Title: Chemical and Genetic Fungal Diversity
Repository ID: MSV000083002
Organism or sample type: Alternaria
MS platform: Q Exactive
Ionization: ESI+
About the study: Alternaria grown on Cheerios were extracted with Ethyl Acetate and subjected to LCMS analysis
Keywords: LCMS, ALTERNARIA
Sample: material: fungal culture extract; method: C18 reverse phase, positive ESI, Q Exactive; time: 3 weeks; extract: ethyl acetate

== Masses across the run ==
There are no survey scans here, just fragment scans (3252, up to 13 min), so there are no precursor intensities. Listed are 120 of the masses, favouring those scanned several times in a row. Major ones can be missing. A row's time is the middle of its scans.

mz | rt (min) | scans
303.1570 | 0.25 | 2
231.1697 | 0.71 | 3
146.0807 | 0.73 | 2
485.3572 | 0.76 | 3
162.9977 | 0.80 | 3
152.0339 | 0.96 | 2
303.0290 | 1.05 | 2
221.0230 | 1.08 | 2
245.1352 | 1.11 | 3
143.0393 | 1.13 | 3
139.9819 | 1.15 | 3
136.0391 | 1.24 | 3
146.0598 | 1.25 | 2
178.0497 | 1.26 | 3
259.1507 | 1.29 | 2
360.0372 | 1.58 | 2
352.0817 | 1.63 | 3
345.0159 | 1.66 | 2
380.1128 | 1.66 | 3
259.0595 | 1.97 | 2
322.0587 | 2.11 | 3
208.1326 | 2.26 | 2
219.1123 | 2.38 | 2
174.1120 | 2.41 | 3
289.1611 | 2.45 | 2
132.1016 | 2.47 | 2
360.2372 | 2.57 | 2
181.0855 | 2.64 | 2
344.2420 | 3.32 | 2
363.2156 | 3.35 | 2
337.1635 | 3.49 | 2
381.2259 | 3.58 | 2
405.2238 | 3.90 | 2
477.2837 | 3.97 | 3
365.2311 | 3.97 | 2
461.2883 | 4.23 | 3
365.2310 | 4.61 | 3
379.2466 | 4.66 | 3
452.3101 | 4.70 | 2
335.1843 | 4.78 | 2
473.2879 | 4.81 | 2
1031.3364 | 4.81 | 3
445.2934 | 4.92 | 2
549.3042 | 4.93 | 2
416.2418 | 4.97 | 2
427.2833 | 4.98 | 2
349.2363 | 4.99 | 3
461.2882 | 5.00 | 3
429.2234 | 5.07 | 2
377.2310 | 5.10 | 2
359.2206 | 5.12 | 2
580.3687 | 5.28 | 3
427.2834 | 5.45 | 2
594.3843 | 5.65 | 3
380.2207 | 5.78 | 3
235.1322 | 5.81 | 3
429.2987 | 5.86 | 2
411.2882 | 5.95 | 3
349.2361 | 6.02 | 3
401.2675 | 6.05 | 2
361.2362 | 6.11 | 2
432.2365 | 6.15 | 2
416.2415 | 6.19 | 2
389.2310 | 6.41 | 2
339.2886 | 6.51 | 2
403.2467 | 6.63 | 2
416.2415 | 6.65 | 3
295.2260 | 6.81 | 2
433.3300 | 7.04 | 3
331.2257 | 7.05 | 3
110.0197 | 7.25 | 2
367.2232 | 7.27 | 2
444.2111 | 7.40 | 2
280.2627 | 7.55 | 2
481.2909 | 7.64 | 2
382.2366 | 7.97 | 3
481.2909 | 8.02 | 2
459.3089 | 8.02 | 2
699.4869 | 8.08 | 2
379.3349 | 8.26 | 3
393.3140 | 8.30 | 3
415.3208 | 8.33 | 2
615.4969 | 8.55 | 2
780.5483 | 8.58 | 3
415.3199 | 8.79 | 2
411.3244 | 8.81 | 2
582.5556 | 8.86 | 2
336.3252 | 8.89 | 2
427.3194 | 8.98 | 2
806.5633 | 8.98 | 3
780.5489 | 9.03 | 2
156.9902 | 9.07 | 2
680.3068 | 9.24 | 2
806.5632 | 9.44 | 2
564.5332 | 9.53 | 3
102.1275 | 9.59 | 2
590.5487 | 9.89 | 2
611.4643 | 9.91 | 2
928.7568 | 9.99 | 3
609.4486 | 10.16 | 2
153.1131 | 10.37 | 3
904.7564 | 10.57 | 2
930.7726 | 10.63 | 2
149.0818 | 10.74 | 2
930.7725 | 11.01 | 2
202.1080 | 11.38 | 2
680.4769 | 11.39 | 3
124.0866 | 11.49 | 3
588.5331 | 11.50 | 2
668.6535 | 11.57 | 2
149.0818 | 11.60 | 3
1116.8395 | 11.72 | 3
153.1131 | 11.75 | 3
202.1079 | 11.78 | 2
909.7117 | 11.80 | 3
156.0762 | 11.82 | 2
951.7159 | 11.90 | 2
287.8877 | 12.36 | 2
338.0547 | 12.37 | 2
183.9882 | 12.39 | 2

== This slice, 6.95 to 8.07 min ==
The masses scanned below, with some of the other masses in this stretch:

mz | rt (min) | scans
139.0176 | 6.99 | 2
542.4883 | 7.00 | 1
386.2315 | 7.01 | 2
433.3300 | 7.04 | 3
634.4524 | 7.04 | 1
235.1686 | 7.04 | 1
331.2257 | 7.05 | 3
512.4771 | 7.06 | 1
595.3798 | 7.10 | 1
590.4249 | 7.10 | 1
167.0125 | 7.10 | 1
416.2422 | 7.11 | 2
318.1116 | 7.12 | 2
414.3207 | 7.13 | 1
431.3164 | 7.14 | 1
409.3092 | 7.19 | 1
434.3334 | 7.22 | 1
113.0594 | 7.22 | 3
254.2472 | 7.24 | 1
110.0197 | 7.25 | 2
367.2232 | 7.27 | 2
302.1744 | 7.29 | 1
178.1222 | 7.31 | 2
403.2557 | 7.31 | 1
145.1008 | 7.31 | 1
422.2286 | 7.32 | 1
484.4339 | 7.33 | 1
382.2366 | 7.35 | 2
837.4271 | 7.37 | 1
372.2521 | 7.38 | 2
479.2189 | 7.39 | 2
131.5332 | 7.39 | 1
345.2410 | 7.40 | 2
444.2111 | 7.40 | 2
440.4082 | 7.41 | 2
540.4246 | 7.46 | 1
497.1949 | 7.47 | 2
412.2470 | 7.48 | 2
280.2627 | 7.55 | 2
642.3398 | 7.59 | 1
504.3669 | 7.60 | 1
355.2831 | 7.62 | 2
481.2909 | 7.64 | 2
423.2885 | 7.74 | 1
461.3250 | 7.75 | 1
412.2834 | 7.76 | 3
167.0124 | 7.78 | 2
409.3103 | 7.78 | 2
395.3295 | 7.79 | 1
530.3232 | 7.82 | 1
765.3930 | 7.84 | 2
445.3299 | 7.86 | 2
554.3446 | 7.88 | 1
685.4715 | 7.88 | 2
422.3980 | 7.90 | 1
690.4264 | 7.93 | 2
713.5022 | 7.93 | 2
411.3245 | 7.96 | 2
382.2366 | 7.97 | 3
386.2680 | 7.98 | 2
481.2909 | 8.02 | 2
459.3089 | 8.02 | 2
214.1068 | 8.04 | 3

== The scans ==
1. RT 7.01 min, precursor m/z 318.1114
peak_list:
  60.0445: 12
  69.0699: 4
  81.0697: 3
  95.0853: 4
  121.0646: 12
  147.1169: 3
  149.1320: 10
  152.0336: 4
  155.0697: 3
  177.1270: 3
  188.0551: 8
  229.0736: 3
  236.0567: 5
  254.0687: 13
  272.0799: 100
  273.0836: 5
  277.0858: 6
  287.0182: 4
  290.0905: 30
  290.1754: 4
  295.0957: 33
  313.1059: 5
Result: Low-mass fragments fit 149.1320 C11H17+, 121.0646 C8H9O+, 60.0445 C2H6NO+.

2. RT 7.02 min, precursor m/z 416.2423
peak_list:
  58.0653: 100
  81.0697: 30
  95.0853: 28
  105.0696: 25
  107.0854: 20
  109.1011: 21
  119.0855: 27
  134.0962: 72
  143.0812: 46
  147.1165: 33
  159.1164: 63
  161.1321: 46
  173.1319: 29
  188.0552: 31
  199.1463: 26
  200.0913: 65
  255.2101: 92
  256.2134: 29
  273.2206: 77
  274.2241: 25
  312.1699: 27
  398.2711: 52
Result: Likely formula C24H33NO5 ([M+H]+, ion C24H34NO5+).
Peak formulas, by exact mass: 58.0653 = C3H8N+; 81.0697 = C6H9+; 95.0853 = C7H11+; 105.0696 = C8H9+; 107.0854 = C8H11+; 109.1011 = C8H13+; 119.0855 = C9H11+; 134.0962 = C9H12N+; 147.1165 = C11H15+; 159.1164 = C12H15+; 161.1321 = C12H17+; 173.1319 = C13H17+; 188.0552 = C7H10NO5+; 200.0913 = C9H14NO4+; 255.2101 = C19H27+; 273.2206 = C19H29O+

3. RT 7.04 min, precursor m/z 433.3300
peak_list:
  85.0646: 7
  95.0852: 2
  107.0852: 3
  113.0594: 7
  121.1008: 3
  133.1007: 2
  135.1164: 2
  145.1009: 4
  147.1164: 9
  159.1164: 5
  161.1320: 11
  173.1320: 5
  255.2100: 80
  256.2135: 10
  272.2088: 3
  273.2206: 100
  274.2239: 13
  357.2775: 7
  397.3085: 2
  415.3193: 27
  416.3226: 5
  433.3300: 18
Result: Tentatively Barbourgenin, CC1C2C(CC3C4CCC5CC(O)CCC5(C)C4CCC32C)OC12CCC(CO)CO2 or a related isomer (C27H44O4, [M+H]+).
Peak formulas, by exact mass: 85.0646 = C5H9O+; 113.0594 = C6H9O2+; 147.1164 = C11H15+; 159.1164 = C12H15+; 161.1320 = C12H17+; 173.1320 = C13H17+; 255.2100 = C19H27+; 273.2206 = C19H29O+; 357.2775 = C24H37O2+; 415.3193 = C27H43O3+; 433.3300 = precursor

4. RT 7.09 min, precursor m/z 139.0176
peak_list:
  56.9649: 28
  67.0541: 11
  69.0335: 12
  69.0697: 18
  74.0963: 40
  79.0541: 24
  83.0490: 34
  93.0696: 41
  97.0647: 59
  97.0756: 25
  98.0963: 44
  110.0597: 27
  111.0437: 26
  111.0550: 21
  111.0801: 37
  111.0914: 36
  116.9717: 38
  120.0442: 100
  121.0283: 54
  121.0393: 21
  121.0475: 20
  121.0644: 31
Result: Unknown.

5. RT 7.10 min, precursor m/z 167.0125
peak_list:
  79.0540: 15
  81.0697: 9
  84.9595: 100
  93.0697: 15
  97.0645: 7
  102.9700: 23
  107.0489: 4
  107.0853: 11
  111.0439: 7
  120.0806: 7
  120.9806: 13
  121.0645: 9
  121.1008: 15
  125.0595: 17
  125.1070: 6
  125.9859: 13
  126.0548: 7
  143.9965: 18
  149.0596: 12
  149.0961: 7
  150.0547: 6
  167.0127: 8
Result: Tentative composition C11H3O2+. May be an in-source fragment.

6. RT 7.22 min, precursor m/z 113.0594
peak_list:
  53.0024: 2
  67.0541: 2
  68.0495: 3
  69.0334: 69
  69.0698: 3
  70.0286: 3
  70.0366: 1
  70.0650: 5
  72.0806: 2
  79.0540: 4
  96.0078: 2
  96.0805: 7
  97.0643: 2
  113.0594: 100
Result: [M+H-H2O]+ of C6H10O3; best candidate, uncertain: (Hydroxyethyl)methacrylate, C=C(C)C(=O)OCCO.
Chance of each structure for C6H10O3 [M+H-H2O]+: (Hydroxyethyl)methacrylate, C=C(C)C(=O)OCCO (67%); none of these (33%)
Peak formulas, by exact mass: 69.0334 = C4H5O+; 69.0698 = C5H9+; 113.0594 = precursor

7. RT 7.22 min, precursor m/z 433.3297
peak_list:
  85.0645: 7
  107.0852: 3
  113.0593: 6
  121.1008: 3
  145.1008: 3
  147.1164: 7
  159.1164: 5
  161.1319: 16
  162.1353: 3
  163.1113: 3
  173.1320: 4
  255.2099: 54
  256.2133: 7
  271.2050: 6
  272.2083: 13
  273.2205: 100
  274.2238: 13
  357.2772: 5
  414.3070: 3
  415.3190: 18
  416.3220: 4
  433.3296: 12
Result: Tentatively Barbourgenin, CC1C2C(CC3C4CCC5CC(O)CCC5(C)C4CCC32C)OC12CCC(CO)CO2 or a related isomer (C27H44O4, [M+H]+).
Peak formulas, by exact mass: 85.0645 = C5H9O+; 113.0593 = C6H9O2+; 147.1164 = C11H15+; 159.1164 = C12H15+; 161.1319 = C12H17+; 173.1320 = C13H17+; 255.2099 = C19H27+; 271.2050 = C19H27O+; 273.2205 = C19H29O+; 357.2772 = C24H37O2+; 415.3190 = C27H43O3+; 433.3296 = precursor

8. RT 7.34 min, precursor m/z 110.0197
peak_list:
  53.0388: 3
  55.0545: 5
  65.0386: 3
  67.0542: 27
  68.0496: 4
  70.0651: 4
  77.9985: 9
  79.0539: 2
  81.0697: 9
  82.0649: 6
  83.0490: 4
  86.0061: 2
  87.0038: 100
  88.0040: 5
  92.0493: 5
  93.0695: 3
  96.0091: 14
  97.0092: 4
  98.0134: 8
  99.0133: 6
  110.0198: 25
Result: Likely inorganic or metal-containing ion. A better scan would help confirm this.

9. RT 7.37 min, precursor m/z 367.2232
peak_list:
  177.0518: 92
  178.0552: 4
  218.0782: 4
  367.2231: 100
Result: Tentative composition C22H32NaO3+.
Chance of each structure for C22H32O3 [M+Na]+: Tricycloalternarene 4a, COC1CCC(=O)C2=C1OC1(C)CC=C(C(C)CCC=C(C)C)C1C2 (19%); Tricycloalternarene 4b, COC1CCC2=C(CC3C(C(C)CCC=C(C)C)=CCC3(C)O2)C1=O (16%); none of these (65%)
Peak formulas, by exact mass: 177.0518 = C8H10NaO3+; 367.2231 = precursor

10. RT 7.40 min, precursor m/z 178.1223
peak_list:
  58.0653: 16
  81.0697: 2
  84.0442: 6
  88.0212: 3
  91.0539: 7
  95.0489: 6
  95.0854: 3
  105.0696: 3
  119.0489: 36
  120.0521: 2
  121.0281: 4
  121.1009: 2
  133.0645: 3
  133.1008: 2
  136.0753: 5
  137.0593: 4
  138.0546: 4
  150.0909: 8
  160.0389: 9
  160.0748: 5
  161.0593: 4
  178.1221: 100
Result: Likely formula C11H15NO ([M+H]+, ion C11H16NO+).
Peak formulas, by exact mass: 58.0653 = C3H8N+; 81.0697 = C6H9+; 84.0442 = C4H6NO+; 91.0539 = C7H7+; 95.0489 = C6H7O+; 95.0854 = C7H11+; 105.0696 = C8H9+; 119.0489 = C8H7O+; 121.1009 = C9H13+; 133.0645 = C9H9O+; 133.1008 = C10H13+; 136.0753 = C8H10NO+; 150.0909 = C9H12NO+; 178.1221 = precursor

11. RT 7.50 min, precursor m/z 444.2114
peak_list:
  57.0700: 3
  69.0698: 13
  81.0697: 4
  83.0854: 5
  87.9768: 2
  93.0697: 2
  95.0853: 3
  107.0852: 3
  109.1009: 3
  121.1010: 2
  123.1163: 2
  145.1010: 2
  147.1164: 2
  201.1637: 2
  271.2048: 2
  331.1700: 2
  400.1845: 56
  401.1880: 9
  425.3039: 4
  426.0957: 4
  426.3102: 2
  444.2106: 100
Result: Low-mass fragments fit 109.1009 C8H13+, 95.0853 C7H11+, 83.0854 C6H11+, 81.0697 C6H9+, 69.0698 C5H9+. Candidate ion formulas, none certain: C23H30N3O6+ 0.38.

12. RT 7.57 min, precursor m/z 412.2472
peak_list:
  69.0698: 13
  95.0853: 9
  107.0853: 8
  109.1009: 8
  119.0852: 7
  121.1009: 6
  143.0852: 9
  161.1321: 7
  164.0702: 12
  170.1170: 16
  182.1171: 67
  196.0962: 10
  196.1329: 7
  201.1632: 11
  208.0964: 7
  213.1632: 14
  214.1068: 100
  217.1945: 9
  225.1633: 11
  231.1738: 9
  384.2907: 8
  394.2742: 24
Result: Tentative composition C25H34NO4+.
Peak formulas, by exact mass: 69.0698 = C5H9+; 95.0853 = C7H11+; 107.0853 = C8H11+; 109.1009 = C8H13+; 119.0852 = C9H11+; 121.1009 = C9H13+; 143.0852 = C11H11+; 161.1321 = C12H17+; 164.0702 = C9H10NO2+; 170.1170 = C9H16NO2+; 182.1171 = C10H16NO2+; 196.0962 = C10H14NO3+; 196.1329 = C11H18NO2+; 201.1632 = C15H21+; 208.0964 = C11H14NO3+; 213.1632 = C16H21+; 214.1068 = C10H16NO4+; 217.1945 = C16H25+; 225.1633 = C17H21+; 231.1738 = C16H23O+

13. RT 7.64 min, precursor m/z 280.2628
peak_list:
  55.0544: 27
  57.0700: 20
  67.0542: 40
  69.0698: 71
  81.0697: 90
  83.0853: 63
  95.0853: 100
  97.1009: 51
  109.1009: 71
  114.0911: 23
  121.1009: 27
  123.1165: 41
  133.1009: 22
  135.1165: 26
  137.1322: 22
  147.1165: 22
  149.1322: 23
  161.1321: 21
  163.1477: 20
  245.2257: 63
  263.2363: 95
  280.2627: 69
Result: Tentatively the lipid FA 18:2 amide (C18H33NO, [M+H]+).
Peak formulas, by exact mass: 55.0544 = C4H7+; 57.0700 = C4H9+; 67.0542 = C5H7+; 69.0698 = C5H9+; 81.0697 = C6H9+; 83.0853 = C6H11+; 95.0853 = C7H11+; 97.1009 = C7H13+; 109.1009 = C8H13+; 114.0911 = C6H12NO+; 121.1009 = C9H13+; 123.1165 = C9H15+; 133.1009 = C10H13+; 135.1165 = C10H15+; 137.1322 = C10H17+; 147.1165 = C11H15+; 149.1322 = C11H17+; 163.1477 = C12H19+; 245.2257 = C18H29+; 263.2363 = C18H31O+; 280.2627 = precursor

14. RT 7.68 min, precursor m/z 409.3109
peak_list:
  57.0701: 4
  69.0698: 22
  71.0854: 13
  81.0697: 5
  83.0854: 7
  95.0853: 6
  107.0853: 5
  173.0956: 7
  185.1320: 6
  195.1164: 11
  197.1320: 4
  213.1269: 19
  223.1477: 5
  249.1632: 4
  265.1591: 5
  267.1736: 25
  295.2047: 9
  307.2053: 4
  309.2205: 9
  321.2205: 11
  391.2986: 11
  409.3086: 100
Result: Low-mass fragments fit 107.0853 C8H11+, 95.0853 C7H11+, 83.0854 C6H11+, 81.0697 C6H9+, 71.0854 C5H11+, 69.0698 C5H9+, 57.0701 C4H9+.

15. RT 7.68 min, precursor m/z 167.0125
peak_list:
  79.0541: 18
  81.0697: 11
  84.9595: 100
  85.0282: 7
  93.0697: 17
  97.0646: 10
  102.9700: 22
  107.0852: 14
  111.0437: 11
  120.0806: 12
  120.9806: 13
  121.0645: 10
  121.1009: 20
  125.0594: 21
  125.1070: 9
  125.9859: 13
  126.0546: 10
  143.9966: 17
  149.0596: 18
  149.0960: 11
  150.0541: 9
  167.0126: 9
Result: No confident match or formula.

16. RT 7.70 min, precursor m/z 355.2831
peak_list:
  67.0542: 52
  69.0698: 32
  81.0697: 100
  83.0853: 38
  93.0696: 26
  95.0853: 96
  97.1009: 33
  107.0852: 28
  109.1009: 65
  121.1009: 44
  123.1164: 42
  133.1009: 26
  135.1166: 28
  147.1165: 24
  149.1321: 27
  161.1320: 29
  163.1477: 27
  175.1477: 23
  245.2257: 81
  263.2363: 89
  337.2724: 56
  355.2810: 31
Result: Likely formula C21H38O4 ([M+H]+, ion C21H39O4+).
Peak formulas, by exact mass: 67.0542 = C5H7+; 69.0698 = C5H9+; 81.0697 = C6H9+; 83.0853 = C6H11+; 93.0696 = C7H9+; 95.0853 = C7H11+; 97.1009 = C7H13+; 107.0852 = C8H11+; 109.1009 = C8H13+; 121.1009 = C9H13+; 123.1164 = C9H15+; 133.1009 = C10H13+; 135.1166 = C10H15+; 147.1165 = C11H15+; 149.1321 = C11H17+; 161.1320 = C12H17+; 163.1477 = C12H19+; 175.1477 = C13H19+; 245.2257 = C18H29+; 263.2363 = C18H31O+; 337.2724 = C21H37O3+; 355.2810 = precursor

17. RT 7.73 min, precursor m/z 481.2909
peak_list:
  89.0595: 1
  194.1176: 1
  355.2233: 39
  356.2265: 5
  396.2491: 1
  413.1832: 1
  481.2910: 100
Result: Likely formula C28H42O5 ([M+Na]+, ion C28H42NaO5+).
Peak formulas, by exact mass: 355.2233 = C21H32NaO3+; 481.2910 = precursor

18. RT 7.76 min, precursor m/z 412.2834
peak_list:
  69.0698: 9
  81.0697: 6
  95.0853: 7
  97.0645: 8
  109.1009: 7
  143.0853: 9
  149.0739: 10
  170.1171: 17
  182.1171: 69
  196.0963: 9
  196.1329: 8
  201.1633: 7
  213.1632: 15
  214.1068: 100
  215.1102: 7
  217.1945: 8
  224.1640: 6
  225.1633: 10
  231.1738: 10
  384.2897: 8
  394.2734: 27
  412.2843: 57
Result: The ion is C26H38NO3+.
Peak formulas, by exact mass: 69.0698 = C5H9+; 81.0697 = C6H9+; 95.0853 = C7H11+; 97.0645 = C6H9O+; 109.1009 = C8H13+; 143.0853 = C11H11+; 170.1171 = C9H16NO2+; 182.1171 = C10H16NO2+; 196.0963 = C10H14NO3+; 196.1329 = C11H18NO2+; 201.1633 = C15H21+; 213.1632 = C16H21+; 217.1945 = C16H25+; 224.1640 = C13H22NO2+; 225.1633 = C17H21+; 231.1738 = C16H23O+; 384.2897 = C25H38NO2+; 394.2734 = C26H36NO2+; 412.2843 = precursor

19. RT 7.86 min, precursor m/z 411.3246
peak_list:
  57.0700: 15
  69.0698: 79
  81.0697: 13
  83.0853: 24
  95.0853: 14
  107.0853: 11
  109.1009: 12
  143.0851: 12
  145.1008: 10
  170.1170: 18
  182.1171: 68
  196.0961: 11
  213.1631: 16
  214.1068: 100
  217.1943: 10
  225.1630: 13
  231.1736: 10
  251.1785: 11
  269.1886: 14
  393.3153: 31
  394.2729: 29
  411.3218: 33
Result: The ion is C28H43O2+. A better scan would help confirm this.
Peak formulas, by exact mass: 57.0700 = C4H9+; 69.0698 = C5H9+; 81.0697 = C6H9+; 83.0853 = C6H11+; 95.0853 = C7H11+; 107.0853 = C8H11+; 109.1009 = C8H13+; 143.0851 = C11H11+; 145.1008 = C11H13+; 213.1631 = C16H21+; 217.1943 = C16H25+; 225.1630 = C17H21+; 231.1736 = C16H23O+; 251.1785 = C19H23+; 269.1886 = C19H25O+; 393.3153 = C28H41O+; 411.3218 = precursor

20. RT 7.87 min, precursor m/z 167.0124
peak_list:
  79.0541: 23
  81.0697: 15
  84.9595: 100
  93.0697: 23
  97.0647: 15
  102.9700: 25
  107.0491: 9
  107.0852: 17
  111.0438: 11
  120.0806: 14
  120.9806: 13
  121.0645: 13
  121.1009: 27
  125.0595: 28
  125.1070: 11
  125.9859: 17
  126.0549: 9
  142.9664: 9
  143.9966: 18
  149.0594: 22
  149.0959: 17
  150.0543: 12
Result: No annotation.

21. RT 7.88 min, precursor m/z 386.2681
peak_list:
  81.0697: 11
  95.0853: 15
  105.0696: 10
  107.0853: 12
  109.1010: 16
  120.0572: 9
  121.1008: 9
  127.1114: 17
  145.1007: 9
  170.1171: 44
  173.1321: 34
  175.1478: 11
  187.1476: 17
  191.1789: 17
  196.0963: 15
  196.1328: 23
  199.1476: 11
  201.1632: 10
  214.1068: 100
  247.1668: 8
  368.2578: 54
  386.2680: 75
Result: Likely formula C24H35NO3 ([M+H]+, ion C24H36NO3+).
Peak formulas, by exact mass: 81.0697 = C6H9+; 95.0853 = C7H11+; 105.0696 = C8H9+; 107.0853 = C8H11+; 109.1010 = C8H13+; 121.1008 = C9H13+; 127.1114 = C8H15O+; 145.1007 = C11H13+; 170.1171 = C9H16NO2+; 173.1321 = C13H17+; 175.1478 = C13H19+; 187.1476 = C14H19+; 191.1789 = C14H23+; 196.0963 = C10H14NO3+; 196.1328 = C11H18NO2+; 199.1476 = C15H19+; 201.1632 = C15H21+; 368.2578 = C24H34NO2+; 386.2680 = precursor

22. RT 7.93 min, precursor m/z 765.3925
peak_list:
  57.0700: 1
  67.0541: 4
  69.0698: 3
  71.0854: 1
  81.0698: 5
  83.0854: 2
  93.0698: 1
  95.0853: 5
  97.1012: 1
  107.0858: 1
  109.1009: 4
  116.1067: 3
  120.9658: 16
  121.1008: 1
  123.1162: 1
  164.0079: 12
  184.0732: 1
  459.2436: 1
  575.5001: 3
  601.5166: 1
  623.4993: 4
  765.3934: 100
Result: Tentative composition C38H53N8O9+. The call may need more than this one scan.
Peak formulas, by exact mass: 57.0700 = C4H9+; 67.0541 = C5H7+; 69.0698 = C5H9+; 71.0854 = C5H11+; 81.0698 = C6H9+; 83.0854 = C6H11+; 93.0698 = C7H9+; 95.0853 = C7H11+; 97.1012 = C7H13+; 107.0858 = C8H11+; 109.1009 = C8H13+; 116.1067 = C6H14NO+; 121.1008 = C9H13+; 123.1162 = C9H15+; 765.3934 = precursor

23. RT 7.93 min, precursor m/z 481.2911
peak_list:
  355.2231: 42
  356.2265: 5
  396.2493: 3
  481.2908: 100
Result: Likely formula C28H42O5 ([M+Na]+, ion C28H42NaO5+).
Peak formulas, by exact mass: 355.2231 = C21H32NaO3+; 481.2908 = precursor

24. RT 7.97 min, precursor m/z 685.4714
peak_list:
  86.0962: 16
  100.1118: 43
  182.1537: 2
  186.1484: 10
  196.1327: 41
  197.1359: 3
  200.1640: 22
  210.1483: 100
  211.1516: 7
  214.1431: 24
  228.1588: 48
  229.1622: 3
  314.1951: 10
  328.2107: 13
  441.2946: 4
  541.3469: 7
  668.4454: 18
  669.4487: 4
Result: Likely formula C35H61N3O9 ([M+NH4]+, ion C35H65N4O9+).
Chance of each structure for C35H61N3O9 [M+NH4]+: Enniatin A1, CCC(C)C1C(=O)OC(C(C)C)C(=O)N(C)C(C(C)CC)C(=O)OC(C(C)C)C(=O)N(C)C(C(C)C)C(=O)OC(C(C)C)C(=O)N1C (10%); CCC(C)C1C(=O)OC(C(C)C)C(=O)N(C)C(CC(C)C)C(=O)OC(C(C)C)C(=O)N(C)C(C(C)C)C(=O)OC(C(C)C)C(=O)N1C (3%); none of these (87%)
Peak formulas, by exact mass: 86.0962 = C5H12N+; 100.1118 = C6H14N+; 186.1484 = C10H20NO2+; 196.1327 = C11H18NO2+; 200.1640 = C11H22NO2+; 210.1483 = C12H20NO2+; 214.1431 = C11H20NO3+; 228.1588 = C12H22NO3+; 314.1951 = C16H28NO5+; 328.2107 = C17H30NO5+; 441.2946 = C23H41N2O6+; 541.3469 = C28H49N2O8+; 668.4454 = C35H62N3O9+

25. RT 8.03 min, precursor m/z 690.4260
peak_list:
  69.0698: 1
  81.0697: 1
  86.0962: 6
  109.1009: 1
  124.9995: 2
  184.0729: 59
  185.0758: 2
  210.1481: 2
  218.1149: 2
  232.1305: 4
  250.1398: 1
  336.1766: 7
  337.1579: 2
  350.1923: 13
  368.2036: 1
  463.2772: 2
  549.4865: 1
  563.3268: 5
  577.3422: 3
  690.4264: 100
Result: Comes out with scan 24, and together they fit one molecule, C35H61N3O9, as [M+NH4]+ there and [M+Na]+ here. Going by this scan only: Candidate ion formulas, none certain: C35H61N3NaO9+ 0.66. Top candidate: [M+Na]+ of C35H61N3O9. Assuming C35H61N3NaO9+: fragments: 563.3268 C28H48N2NaO8+, 232.1305 C12H19NNaO2+, 86.0962 C5H12N+.

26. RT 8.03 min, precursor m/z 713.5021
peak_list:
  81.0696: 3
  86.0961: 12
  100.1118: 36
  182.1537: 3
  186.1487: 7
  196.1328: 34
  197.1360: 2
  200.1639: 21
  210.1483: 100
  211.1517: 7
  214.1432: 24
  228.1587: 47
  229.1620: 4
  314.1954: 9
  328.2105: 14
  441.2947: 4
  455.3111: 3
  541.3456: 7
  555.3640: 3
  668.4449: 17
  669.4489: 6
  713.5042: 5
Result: Neutral losses: C2H7N to 668.4449. Low-mass fragments fit 100.1118 C6H14N+, 86.0961 C5H12N+. Candidate ion formulas, none certain: C37H69N4O9+ 0.19.

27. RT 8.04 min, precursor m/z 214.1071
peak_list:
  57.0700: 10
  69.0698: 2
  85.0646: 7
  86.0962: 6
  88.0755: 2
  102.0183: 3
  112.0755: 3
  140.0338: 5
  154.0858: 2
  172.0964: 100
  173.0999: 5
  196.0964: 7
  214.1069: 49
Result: Likely formula C10H15NO4 ([M+H]+, ion C10H16NO4+).
Peak formulas, by exact mass: 57.0700 = C4H9+; 85.0646 = C5H9O+; 86.0962 = C5H12N+; 140.0338 = C6H6NO3+; 172.0964 = C8H14NO3+; 196.0964 = C10H14NO3+; 214.1069 = precursor

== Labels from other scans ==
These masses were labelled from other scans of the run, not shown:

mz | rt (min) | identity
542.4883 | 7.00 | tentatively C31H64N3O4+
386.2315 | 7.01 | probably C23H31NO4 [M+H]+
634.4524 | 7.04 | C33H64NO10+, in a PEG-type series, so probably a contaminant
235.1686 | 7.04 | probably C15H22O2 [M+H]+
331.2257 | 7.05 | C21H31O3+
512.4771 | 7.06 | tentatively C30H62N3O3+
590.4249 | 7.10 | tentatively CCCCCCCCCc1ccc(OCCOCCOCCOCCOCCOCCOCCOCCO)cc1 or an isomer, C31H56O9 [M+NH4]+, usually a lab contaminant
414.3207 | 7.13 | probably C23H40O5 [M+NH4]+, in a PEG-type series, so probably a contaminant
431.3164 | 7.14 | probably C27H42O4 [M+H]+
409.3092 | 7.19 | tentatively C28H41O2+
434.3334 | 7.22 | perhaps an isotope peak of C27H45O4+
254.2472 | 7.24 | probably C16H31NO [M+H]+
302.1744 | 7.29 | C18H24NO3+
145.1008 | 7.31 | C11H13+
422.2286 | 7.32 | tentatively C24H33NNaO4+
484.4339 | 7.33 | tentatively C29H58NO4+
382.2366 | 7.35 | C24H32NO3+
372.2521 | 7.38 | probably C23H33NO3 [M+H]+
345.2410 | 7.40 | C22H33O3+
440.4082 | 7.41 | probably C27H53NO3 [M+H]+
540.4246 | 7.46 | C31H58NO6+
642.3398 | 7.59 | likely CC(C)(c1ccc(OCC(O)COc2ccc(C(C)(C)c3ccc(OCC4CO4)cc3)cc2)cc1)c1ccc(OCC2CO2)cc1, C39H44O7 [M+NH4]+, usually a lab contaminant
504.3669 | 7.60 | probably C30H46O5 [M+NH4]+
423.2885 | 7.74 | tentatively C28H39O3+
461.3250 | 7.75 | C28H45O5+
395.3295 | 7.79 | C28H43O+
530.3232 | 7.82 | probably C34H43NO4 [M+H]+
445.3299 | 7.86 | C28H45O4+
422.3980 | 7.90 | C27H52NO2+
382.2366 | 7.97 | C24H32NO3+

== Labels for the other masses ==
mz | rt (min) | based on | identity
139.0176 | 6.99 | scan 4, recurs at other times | unassigned (perhaps background, or a peak's tail)
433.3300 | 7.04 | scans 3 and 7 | tentatively Barbourgenin or an isomer, C27H44O4 [M+H]+
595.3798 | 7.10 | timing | probably [M+Na]+ of the molecule that gives 590.4249 (tentatively CCCCCCCCCc1ccc(OCCOCCOCCOCCOCCOCCOCCOCCO)cc1 or an isomer), usually a lab contaminant
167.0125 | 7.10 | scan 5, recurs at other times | tentatively C11H3O2+ (perhaps background, or a peak's tail)
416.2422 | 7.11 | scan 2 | probably C24H33NO5 [M+H]+
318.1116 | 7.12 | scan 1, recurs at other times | unassigned (perhaps background, or a peak's tail)
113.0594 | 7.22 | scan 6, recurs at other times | tentatively (Hydroxyethyl)methacrylate, C6H10O3 [M+H-H2O]+, usually a lab contaminant (perhaps background, or a peak's tail)
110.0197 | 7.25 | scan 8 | probably an inorganic or metal-containing ion
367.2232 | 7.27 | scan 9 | tentatively C22H32NaO3+
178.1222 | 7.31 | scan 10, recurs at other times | probably C11H15NO [M+H]+ (perhaps background, or a peak's tail)
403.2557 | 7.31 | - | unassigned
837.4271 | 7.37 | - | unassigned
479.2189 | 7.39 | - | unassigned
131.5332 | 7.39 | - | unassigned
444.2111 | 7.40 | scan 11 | unassigned
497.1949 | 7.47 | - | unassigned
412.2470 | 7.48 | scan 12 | tentatively C25H34NO4+
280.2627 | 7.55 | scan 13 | tentatively FA 18:2 amide, C18H33NO [M+H]+
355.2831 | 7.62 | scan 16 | probably C21H38O4 [M+H]+
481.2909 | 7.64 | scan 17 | probably C28H42O5 [M+Na]+
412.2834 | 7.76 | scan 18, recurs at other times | C26H38NO3+ (perhaps background, or a peak's tail)
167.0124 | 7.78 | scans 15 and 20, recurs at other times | unassigned (perhaps background, or a peak's tail)
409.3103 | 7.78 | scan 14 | unassigned
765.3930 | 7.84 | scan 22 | tentatively C38H53N8O9+
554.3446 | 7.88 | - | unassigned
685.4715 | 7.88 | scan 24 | probably C35H61N3O9 [M+NH4]+
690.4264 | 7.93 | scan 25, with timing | probably [M+Na]+ of the molecule that gives 685.4715 (C35H61N3O9)
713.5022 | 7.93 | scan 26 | unassigned
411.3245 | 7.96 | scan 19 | probably C28H43O2+
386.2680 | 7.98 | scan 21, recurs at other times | probably C24H35NO3 [M+H]+ (perhaps background, or a peak's tail)
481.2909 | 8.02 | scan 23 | probably C28H42O5 [M+Na]+
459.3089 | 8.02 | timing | probably [M+H]+ of the molecule that gives 481.2909 (C28H42O5)
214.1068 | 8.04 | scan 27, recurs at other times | probably C10H15NO4 [M+H]+ (perhaps background, or a peak's tail)

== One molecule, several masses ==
- At 7.10 min, 2 masses probably come from one molecule, tentatively CCCCCCCCCc1ccc(OCCOCCOCCOCCOCCOCCOCCOCCO)cc1 or an isomer (C31H56O9), usually a lab contaminant: 590.4249 [M+NH4]+ and 595.3798 [M+Na]+.
- At 7.88 min, 2 masses probably come from one molecule, C35H61N3O9: 685.4715 [M+NH4]+ and 690.4264 [M+Na]+.
- At 8.02 min, 2 masses probably come from one molecule, C28H42O5: 481.2909 [M+Na]+ and 459.3089 [M+H]+.